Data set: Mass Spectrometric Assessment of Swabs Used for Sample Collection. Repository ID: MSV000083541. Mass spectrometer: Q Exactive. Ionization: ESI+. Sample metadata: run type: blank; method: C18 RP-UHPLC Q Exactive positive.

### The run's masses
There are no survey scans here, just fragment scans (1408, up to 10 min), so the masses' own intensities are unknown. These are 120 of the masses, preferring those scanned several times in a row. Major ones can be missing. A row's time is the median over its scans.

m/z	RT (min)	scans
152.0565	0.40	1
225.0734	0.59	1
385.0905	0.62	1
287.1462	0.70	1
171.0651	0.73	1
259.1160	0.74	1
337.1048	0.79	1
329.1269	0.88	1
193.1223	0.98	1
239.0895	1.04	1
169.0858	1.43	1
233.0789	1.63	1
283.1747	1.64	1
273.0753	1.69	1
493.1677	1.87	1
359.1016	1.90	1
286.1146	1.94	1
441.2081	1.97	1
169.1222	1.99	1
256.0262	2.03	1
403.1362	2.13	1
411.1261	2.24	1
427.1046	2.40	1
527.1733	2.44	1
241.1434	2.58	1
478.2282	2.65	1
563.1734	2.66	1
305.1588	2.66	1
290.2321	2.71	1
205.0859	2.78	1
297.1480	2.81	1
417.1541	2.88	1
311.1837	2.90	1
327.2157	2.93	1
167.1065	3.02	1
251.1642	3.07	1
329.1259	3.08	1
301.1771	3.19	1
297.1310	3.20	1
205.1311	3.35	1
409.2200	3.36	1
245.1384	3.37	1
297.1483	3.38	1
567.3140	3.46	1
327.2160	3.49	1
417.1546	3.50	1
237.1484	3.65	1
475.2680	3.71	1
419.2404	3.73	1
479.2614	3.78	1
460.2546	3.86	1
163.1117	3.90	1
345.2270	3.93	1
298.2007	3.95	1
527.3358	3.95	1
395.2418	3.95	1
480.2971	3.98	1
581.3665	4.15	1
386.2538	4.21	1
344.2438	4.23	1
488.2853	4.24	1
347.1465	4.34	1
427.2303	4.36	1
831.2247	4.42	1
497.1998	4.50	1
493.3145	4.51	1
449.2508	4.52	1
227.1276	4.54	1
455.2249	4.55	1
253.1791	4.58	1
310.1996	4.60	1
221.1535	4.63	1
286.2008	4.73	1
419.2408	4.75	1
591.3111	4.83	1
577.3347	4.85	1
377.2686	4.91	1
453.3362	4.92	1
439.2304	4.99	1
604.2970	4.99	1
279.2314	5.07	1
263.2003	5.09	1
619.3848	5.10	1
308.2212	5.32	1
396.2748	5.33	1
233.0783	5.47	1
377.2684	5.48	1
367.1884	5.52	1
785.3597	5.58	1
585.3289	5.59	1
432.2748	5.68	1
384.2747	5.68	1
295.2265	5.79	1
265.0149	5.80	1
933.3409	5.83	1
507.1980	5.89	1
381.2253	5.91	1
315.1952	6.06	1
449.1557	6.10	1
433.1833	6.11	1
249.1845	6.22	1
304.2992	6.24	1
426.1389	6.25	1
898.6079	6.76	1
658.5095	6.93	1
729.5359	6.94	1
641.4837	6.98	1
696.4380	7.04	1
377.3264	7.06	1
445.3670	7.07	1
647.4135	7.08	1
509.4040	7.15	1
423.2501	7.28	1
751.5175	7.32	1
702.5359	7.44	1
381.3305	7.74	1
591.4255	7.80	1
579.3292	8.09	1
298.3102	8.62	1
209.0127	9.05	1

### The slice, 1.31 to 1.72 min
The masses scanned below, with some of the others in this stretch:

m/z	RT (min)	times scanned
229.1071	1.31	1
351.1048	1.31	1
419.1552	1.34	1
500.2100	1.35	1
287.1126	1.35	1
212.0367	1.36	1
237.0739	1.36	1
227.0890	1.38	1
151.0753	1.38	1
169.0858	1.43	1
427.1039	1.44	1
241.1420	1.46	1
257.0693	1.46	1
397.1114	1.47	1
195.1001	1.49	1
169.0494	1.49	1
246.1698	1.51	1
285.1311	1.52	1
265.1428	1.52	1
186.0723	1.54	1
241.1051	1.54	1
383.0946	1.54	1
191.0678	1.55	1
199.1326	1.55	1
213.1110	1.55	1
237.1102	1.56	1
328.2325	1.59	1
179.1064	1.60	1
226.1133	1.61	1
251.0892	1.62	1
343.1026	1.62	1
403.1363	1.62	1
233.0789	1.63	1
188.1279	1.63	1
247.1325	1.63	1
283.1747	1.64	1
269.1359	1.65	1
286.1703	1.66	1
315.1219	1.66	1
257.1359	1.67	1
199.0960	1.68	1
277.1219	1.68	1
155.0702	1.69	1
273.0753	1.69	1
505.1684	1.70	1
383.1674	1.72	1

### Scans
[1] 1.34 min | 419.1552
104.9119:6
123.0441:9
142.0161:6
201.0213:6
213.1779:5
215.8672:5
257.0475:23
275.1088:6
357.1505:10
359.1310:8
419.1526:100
Fragments with one fitting formula: 123.0441 C7H7O2+. Candidate ion formulas, none certain: C22H28ClN2O2S+, score 0.11. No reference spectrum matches.

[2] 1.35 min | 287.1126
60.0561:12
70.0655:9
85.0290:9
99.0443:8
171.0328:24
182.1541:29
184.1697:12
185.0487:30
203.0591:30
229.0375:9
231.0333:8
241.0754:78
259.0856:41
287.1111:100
Fragments with one fitting formula: 99.0443 C5H7O2+, 85.0290 C4H5O2+, 70.0655 C4H8N+. No formula scored well. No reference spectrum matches.

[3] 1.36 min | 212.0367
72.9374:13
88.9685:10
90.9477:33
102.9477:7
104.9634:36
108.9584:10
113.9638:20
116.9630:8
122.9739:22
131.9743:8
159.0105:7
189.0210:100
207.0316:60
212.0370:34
Reads as iron adduct ion (FeC8H14NO2+). (p = 0.92)

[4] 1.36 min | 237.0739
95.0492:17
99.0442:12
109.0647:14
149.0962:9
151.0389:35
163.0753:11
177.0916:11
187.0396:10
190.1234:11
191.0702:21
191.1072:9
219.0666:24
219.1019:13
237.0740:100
Best ion formula, uncertain: C10H14NaO5+. Another ion of the same compound would help confirm this. (p = 0.83).
Assigned peaks: 237.0740: C10H14NaO5+ (precursor); 163.0753: C10H11O2+; 151.0389: C8H7O3+; 109.0647: C7H9O+; 99.0442: C5H7O2+; 95.0492: C6H7O+

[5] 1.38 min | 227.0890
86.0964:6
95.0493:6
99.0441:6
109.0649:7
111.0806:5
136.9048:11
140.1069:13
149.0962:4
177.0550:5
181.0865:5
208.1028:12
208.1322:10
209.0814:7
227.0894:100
Fragments with one fitting formula: 111.0806 C7H11O+, 99.0441 C5H7O2+. No formula scored well. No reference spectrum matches.

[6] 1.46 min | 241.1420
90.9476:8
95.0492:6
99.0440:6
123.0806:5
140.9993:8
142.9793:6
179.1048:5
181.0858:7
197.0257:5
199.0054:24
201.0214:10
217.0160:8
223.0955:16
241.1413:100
Fragments with one fitting formula: 99.0440 C5H7O2+, 95.0492 C6H7O+. No formula scored well. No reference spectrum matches.

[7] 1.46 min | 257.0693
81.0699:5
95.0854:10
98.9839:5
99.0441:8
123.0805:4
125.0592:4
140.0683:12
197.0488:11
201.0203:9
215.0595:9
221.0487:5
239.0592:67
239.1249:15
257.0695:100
Neutral losses: H2O to 239.0592, C2H2O to 215.0595, C2H4O2 to 197.0488. Fragments with one fitting formula: 99.0441 C5H7O2+, 95.0854 C7H11+, 81.0699 C6H9+. Candidate ion formulas, none certain: C8H19O5P2+, score 0.17. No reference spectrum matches.

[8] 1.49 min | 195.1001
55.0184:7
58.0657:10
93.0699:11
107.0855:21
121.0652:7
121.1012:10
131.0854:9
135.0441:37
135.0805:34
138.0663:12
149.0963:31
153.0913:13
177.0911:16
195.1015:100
Neutral losses: CH2O2 + H2O to 131.0854. Fragments with one fitting formula: 153.0913 C9H13O2+, 149.0963 C10H13O+, 138.0663 C6H8N3O+, 131.0854 C10H11+, 121.0652 C8H9O+, 107.0855 C8H11+, 93.0699 C7H9+, 58.0657 C3H8N+, 55.0184 C3H3O+. No formula scored well. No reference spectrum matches.

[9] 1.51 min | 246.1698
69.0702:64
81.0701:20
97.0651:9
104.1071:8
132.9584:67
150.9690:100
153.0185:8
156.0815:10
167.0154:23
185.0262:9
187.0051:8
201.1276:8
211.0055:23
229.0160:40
Best ion formula, uncertain: C12H24NO4+. Much of the strong signal is not assigned to this ion.

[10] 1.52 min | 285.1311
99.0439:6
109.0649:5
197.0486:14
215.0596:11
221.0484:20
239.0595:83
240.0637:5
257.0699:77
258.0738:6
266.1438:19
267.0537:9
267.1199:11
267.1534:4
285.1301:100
Neutral losses: H2O to 267.1199. Fragments with one fitting formula: 109.0649 C7H9O+, 99.0439 C5H7O2+. No formula scored well. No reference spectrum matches.

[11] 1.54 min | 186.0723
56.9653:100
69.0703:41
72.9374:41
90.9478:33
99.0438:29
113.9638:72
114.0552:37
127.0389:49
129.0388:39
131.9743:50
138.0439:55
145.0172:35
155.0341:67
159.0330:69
No formula scored well. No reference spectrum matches.

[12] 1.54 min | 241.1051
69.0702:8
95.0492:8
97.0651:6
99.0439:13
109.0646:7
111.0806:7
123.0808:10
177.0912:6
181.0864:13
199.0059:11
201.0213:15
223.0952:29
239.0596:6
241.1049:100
Neutral losses: H2O to 223.0952. Fragments with one fitting formula: 111.0806 C7H11O+, 109.0646 C7H9O+, 99.0439 C5H7O2+, 97.0651 C6H9O+, 95.0492 C6H7O+, 69.0702 C5H9+. No formula scored well. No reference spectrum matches.

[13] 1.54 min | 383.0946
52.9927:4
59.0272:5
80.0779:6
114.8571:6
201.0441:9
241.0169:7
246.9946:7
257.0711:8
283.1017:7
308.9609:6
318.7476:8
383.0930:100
Best ion formula, uncertain: C15H20NaO10+. This scan alone may not settle the call.

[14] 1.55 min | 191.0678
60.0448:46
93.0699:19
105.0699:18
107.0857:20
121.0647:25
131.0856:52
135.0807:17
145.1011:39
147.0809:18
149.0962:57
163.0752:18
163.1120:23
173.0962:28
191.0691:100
Best ion formula, uncertain: C9H12NaO3+. Another ion of the same compound would help confirm this.

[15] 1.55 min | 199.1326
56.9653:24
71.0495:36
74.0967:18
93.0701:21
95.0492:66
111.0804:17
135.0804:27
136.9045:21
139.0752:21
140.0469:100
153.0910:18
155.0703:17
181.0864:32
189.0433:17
C11H19O3+; most likely C11H18O3 as [M+H]+. No structure assigned. (p = 0.84).
Assigned peaks: 155.0703: C8H11O3+ (loss of C3H8); 153.0910: C9H13O2+ (loss of C2H6O); 139.0752: C8H11O2+ (loss of C3H8O); 111.0804: C7H11O+ (loss of C4H8O2); 95.0492: C6H7O+; 93.0701: C7H9+; 71.0495: C4H7O+

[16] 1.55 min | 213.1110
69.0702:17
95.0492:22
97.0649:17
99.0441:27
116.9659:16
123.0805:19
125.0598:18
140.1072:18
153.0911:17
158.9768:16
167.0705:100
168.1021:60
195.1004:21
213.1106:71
Neutral losses: H2O to 195.1004, C2H6O to 167.0705, C2H4O2 to 153.0911. Fragments with one fitting formula: 140.1072 C8H14NO+, 125.0598 C7H9O2+, 99.0441 C5H7O2+, 97.0649 C6H9O+, 95.0492 C6H7O+, 69.0702 C5H9+. No formula scored well. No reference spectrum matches.

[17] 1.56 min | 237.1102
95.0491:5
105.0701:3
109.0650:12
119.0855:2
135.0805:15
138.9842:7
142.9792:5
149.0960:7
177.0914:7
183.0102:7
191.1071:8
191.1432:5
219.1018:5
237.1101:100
Best ion formula, uncertain: C11H18NaO4+. The call may need more than this one scan. (p = 0.57).
Assigned peaks: 237.1101: C11H18NaO4+ (precursor); 177.0914: C11H13O2+; 149.0960: C10H13O+; 119.0855: C9H11+; 109.0650: C7H9O+; 105.0701: C8H9+; 95.0491: C6H7O+

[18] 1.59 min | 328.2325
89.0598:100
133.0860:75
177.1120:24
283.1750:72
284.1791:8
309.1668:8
[M+NH4]+ of C14H30O7; best candidate, uncertain: CCOCCOCCOCCOCCOCCOCCO. (p = 0.62). Class: Organooxygen compounds.
Chance of each structure for C14H30O7 [M+NH4]+: CCOCCOCCOCCOCCOCCOCCO: 0.62; not listed: 0.38
Assigned peaks: 283.1750: C12H27O7+ (loss of C2H7N); 177.1120: C8H17O4+; 133.0860: C6H13O3+; 89.0598: C4H9O2+

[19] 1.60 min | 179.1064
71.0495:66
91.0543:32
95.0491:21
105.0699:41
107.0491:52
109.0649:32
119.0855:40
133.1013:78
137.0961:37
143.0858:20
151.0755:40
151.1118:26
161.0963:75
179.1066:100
Ion formula C11H15O2+; adduct and structure open. (p = 1.00).
Assigned peaks: 179.1066: C11H15O2+ (precursor); 161.0963: C11H13O+ (loss of H2O); 151.1118: C10H15O+ (loss of CO); 151.0755: C9H11O2+ (loss of C2H4); 143.0858: C11H11+ (loss of 2 H2O); 137.0961: C9H13O+ (loss of C2H2O); 133.1013: C10H13+ (loss of CH2O2); 119.0855: C9H11+ (loss of C2H4O2); 109.0649: C7H9O+ (loss of C4H6O); 107.0491: C7H7O+ (loss of C4H8O); 105.0699: C8H9+ (loss of C3H6O2); 95.0491: C6H7O+ (loss of C5H8O); 91.0543: C7H7+ (loss of C4H8O2); 71.0495: C4H7O+

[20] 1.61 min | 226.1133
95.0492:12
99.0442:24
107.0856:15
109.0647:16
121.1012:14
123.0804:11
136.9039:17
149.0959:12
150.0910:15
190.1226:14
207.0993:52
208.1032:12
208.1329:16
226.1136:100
Fragments with one fitting formula: 149.0959 C10H13O+. No formula scored well. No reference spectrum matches.

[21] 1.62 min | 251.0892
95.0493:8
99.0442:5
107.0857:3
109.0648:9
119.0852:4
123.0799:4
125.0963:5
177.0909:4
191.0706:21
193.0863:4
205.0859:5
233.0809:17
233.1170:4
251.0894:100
Ion formula C11H16NaO5+; adduct and structure open. Another ion of the same compound would help confirm this. (p = 0.94).
Assigned peaks: 251.0894: C11H16NaO5+ (precursor); 193.0863: C11H13O3+; 191.0706: C11H11O3+; 177.0909: C11H13O2+; 119.0852: C9H11+; 109.0648: C7H9O+; 107.0857: C8H11+; 99.0442: C5H7O2+; 95.0493: C6H7O+

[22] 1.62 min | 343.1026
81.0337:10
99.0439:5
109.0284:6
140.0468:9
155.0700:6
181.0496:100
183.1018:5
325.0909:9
Tentatively COc1cc(C(=O)OCC2OC(O)C(O)C(O)C2O)cc(OC)c1O or a related isomer (C15H20O10, [M+H-H2O]+). (p = 0.52). Class: Tannins.
Chance of each structure for C15H20O10 [M+H-H2O]+: COc1cc(C(=O)OCC2OC(O)C(O)C(O)C2O)cc(OC)c1O: 0.35; Benzoic acid + 1O, 2MeO, O-Hex, COc1cc(C(=O)OC2OC(CO)C(O)C(O)C2O)cc(OC)c1O: 0.05; not listed: 0.60
Assigned peaks: 325.0909: C15H17O8+ (loss of H2O); 183.1018: C10H15O3+; 181.0496: C9H9O4+; 155.0700: C8H11O3+; 109.0284: C6H5O2+; 99.0439: C5H7O2+; 81.0337: C5H5O+

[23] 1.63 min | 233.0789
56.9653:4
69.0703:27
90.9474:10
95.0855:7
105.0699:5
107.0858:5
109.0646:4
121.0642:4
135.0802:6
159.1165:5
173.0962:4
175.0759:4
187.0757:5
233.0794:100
Fragments with one fitting formula: 109.0646 C7H9O+, 107.0858 C8H11+, 105.0699 C8H9+, 95.0855 C7H11+, 69.0703 C5H9+. No formula scored well. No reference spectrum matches.

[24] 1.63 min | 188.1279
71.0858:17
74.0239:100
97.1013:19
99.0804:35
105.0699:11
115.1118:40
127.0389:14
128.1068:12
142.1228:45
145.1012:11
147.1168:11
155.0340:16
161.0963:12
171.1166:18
[M+H]+ of C9H17NO3; best candidate, uncertain: 2-amino-4-oxononanoic acid, CCCCCC(=O)CC(N)C(=O)O. (p = 0.67). Class: Carboxylic acids and derivatives.
Chance of each structure for C9H17NO3 [M+H]+: 2-amino-4-oxononanoic acid, CCCCCC(=O)CC(N)C(=O)O: 0.67; not listed: 0.33
Assigned peaks: 142.1228: C8H16NO+ (loss of CH2O2); 128.1068: C7H14NO+ (loss of C2H4O2); 115.1118: C7H15O+ (loss of C2H3NO2); 105.0699: C8H9+; 99.0804: C6H11O+ (loss of C3H7NO2); 97.1013: C7H13+ (loss of C2H5NO3); 74.0239: C2H4NO2+; 71.0858: C5H11+

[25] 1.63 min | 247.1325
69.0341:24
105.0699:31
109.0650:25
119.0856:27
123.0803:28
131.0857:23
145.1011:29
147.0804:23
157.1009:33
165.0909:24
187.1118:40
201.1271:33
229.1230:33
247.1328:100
Level 3: related to the [M+H-2H2O]+ ion of Dihydroartemisinin, CC1CCC2C(C)C(O)OC3OC4(C)CCC1C32OO4, with -H2 (-2.0157 Da). (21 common, 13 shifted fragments) That gives C15H19O3+. The scaffold is a hypothesis.
Assigned peaks: 247.1328: C15H19O3+ (precursor); 229.1230: C15H17O2+ (loss of H2O); 201.1271: C14H17O+ (loss of CH2O2); 187.1118: C13H15O+ (loss of C2H4O2); 157.1009: C12H13+ (loss of C3H6O3); 147.0804: C10H11O+; 145.1011: C11H13+; 131.0857: C10H11+; 119.0856: C9H11+; 109.0650: C7H9O+; 105.0699: C8H9+; 69.0341: C4H5O+

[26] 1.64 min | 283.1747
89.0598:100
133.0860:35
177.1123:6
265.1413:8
Putatively Hexaethylene glycol (C12H26O7, [M+H]+): C(COCCOCCO)OCCOCCOCCO. Compound class: Organic oxygen compounds > Organooxygen compounds.
Assigned peaks: 177.1123: C8H17O4+ from *CCOCCOCCOCCO; 133.0860: C6H13O3+ from *CCOCCOCCO; 89.0598: C4H9O2+ from *CCOCCO

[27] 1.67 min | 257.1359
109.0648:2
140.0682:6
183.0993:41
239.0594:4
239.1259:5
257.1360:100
C11H22NaO5+; most likely C11H22O5 as [M+Na]+. No structure assigned. (p = 0.95).
Assigned peaks: 257.1360: C11H22NaO5+ (precursor); 239.1259: C11H20NaO4+ (loss of H2O); 183.0993: C8H16NaO3+ (loss of C3H6O2); 109.0648: C7H9O+

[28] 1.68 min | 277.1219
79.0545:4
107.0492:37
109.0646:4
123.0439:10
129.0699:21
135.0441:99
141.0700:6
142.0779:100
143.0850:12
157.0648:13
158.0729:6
Ion formula C19H17O2+; adduct and structure open. (p = 0.99).
Assigned peaks: 157.0648: C11H9O+; 143.0850: C11H11+; 142.0779: C11H10+•; 141.0700: C11H9+; 135.0441: C8H7O2+; 129.0699: C10H9+; 123.0439: C7H7O2+; 109.0646: C7H9O+; 107.0492: C7H7O+; 79.0545: C6H7+

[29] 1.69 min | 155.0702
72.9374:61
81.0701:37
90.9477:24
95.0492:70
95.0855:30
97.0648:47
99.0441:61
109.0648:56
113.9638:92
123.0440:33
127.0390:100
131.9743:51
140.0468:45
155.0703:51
C8H11O3+; most likely C8H10O3 as [M+H]+. No structure assigned. (p = 0.87).
Assigned peaks: 155.0703: C8H11O3+ (precursor); 140.0468: C7H8O3+•; 127.0390: C6H7O3+ (loss of C2H4); 123.0440: C7H7O2+ (loss of CH4O); 109.0648: C7H9O+ (loss of CH2O2); 99.0441: C5H7O2+ (loss of C3H4O); 97.0648: C6H9O+ (loss of C2H2O2); 95.0492: C6H7O+ (loss of C2H4O2); 81.0701: C6H9+ (loss of C2H2O3)

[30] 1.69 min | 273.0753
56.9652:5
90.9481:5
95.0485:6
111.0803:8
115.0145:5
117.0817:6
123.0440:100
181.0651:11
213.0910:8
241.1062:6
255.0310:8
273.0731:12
Ion formula C15H13O5+; adduct and structure open. (p = 0.97).
Chance of each structure for C15H12O5 [M+H]+: 2-(3,4-dihydroxyphenyl)-4H-chromene-3,7-diol, OC1=C(c2ccc(O)c(O)c2)Oc2cc(O)ccc2C1: 0.18; 3-(3,4-dihydroxyphenyl)-7-hydroxy-3,4-dihydrochromen-2-one, O=C1Oc2cc(O)ccc2CC1c1ccc(O)c(O)c1: 0.04; not listed: 0.78
Assigned peaks: 273.0731: C15H13O5+ (precursor); 181.0651: C13H9O+ (loss of C2H4O4); 123.0440: C7H7O2+; 95.0485: C6H7O+

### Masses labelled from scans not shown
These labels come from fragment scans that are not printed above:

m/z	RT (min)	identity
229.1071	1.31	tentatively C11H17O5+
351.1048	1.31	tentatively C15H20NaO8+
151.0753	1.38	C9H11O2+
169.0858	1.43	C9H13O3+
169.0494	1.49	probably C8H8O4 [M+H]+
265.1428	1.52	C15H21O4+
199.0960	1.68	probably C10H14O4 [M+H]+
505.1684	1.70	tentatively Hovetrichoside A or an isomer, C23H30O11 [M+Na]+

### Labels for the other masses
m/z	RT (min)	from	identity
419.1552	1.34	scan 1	unassigned
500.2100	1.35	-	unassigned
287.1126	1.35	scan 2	unassigned
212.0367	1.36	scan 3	probably an iron adduct ion
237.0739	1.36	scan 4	tentatively C10H14NaO5+
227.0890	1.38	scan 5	unassigned
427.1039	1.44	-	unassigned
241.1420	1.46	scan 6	unassigned
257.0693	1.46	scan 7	unassigned
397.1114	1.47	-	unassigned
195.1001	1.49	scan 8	unassigned
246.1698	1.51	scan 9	tentatively C12H24NO4+ (the spectrum may be mixed)
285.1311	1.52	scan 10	unassigned
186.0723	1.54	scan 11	unassigned
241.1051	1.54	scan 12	unassigned
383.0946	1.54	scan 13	tentatively C15H20NaO10+
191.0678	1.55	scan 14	tentatively C9H12NaO3+
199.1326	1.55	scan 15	probably C11H18O3 [M+H]+
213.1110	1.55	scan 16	unassigned
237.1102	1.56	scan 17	tentatively C11H18NaO4+
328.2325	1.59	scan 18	tentatively CCOCCOCCOCCOCCOCCOCCO, C14H30O7 [M+NH4]+, usually a lab contaminant
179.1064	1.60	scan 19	C11H15O2+
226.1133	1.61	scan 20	unassigned
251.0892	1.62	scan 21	probably C11H16NaO5+
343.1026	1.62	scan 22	tentatively COc1cc(C(=O)OCC2OC(O)C(O)C(O)C2O)cc(OC)c1O or an isomer, C15H20O10 [M+H-H2O]+
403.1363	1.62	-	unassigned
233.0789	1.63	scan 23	unassigned
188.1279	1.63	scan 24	tentatively 2-amino-4-oxononanoic acid, C9H17NO3 [M+H]+
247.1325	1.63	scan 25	C15H19O3+
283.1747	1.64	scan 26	putatively Hexaethylene glycol, C12H26O7 [M+H]+, usually a lab contaminant
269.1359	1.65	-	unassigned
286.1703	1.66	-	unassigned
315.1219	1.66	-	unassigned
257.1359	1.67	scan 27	probably C11H22O5 [M+Na]+
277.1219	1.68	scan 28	C19H17O2+
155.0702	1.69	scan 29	probably C8H10O3 [M+H]+
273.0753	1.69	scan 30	C15H13O5+
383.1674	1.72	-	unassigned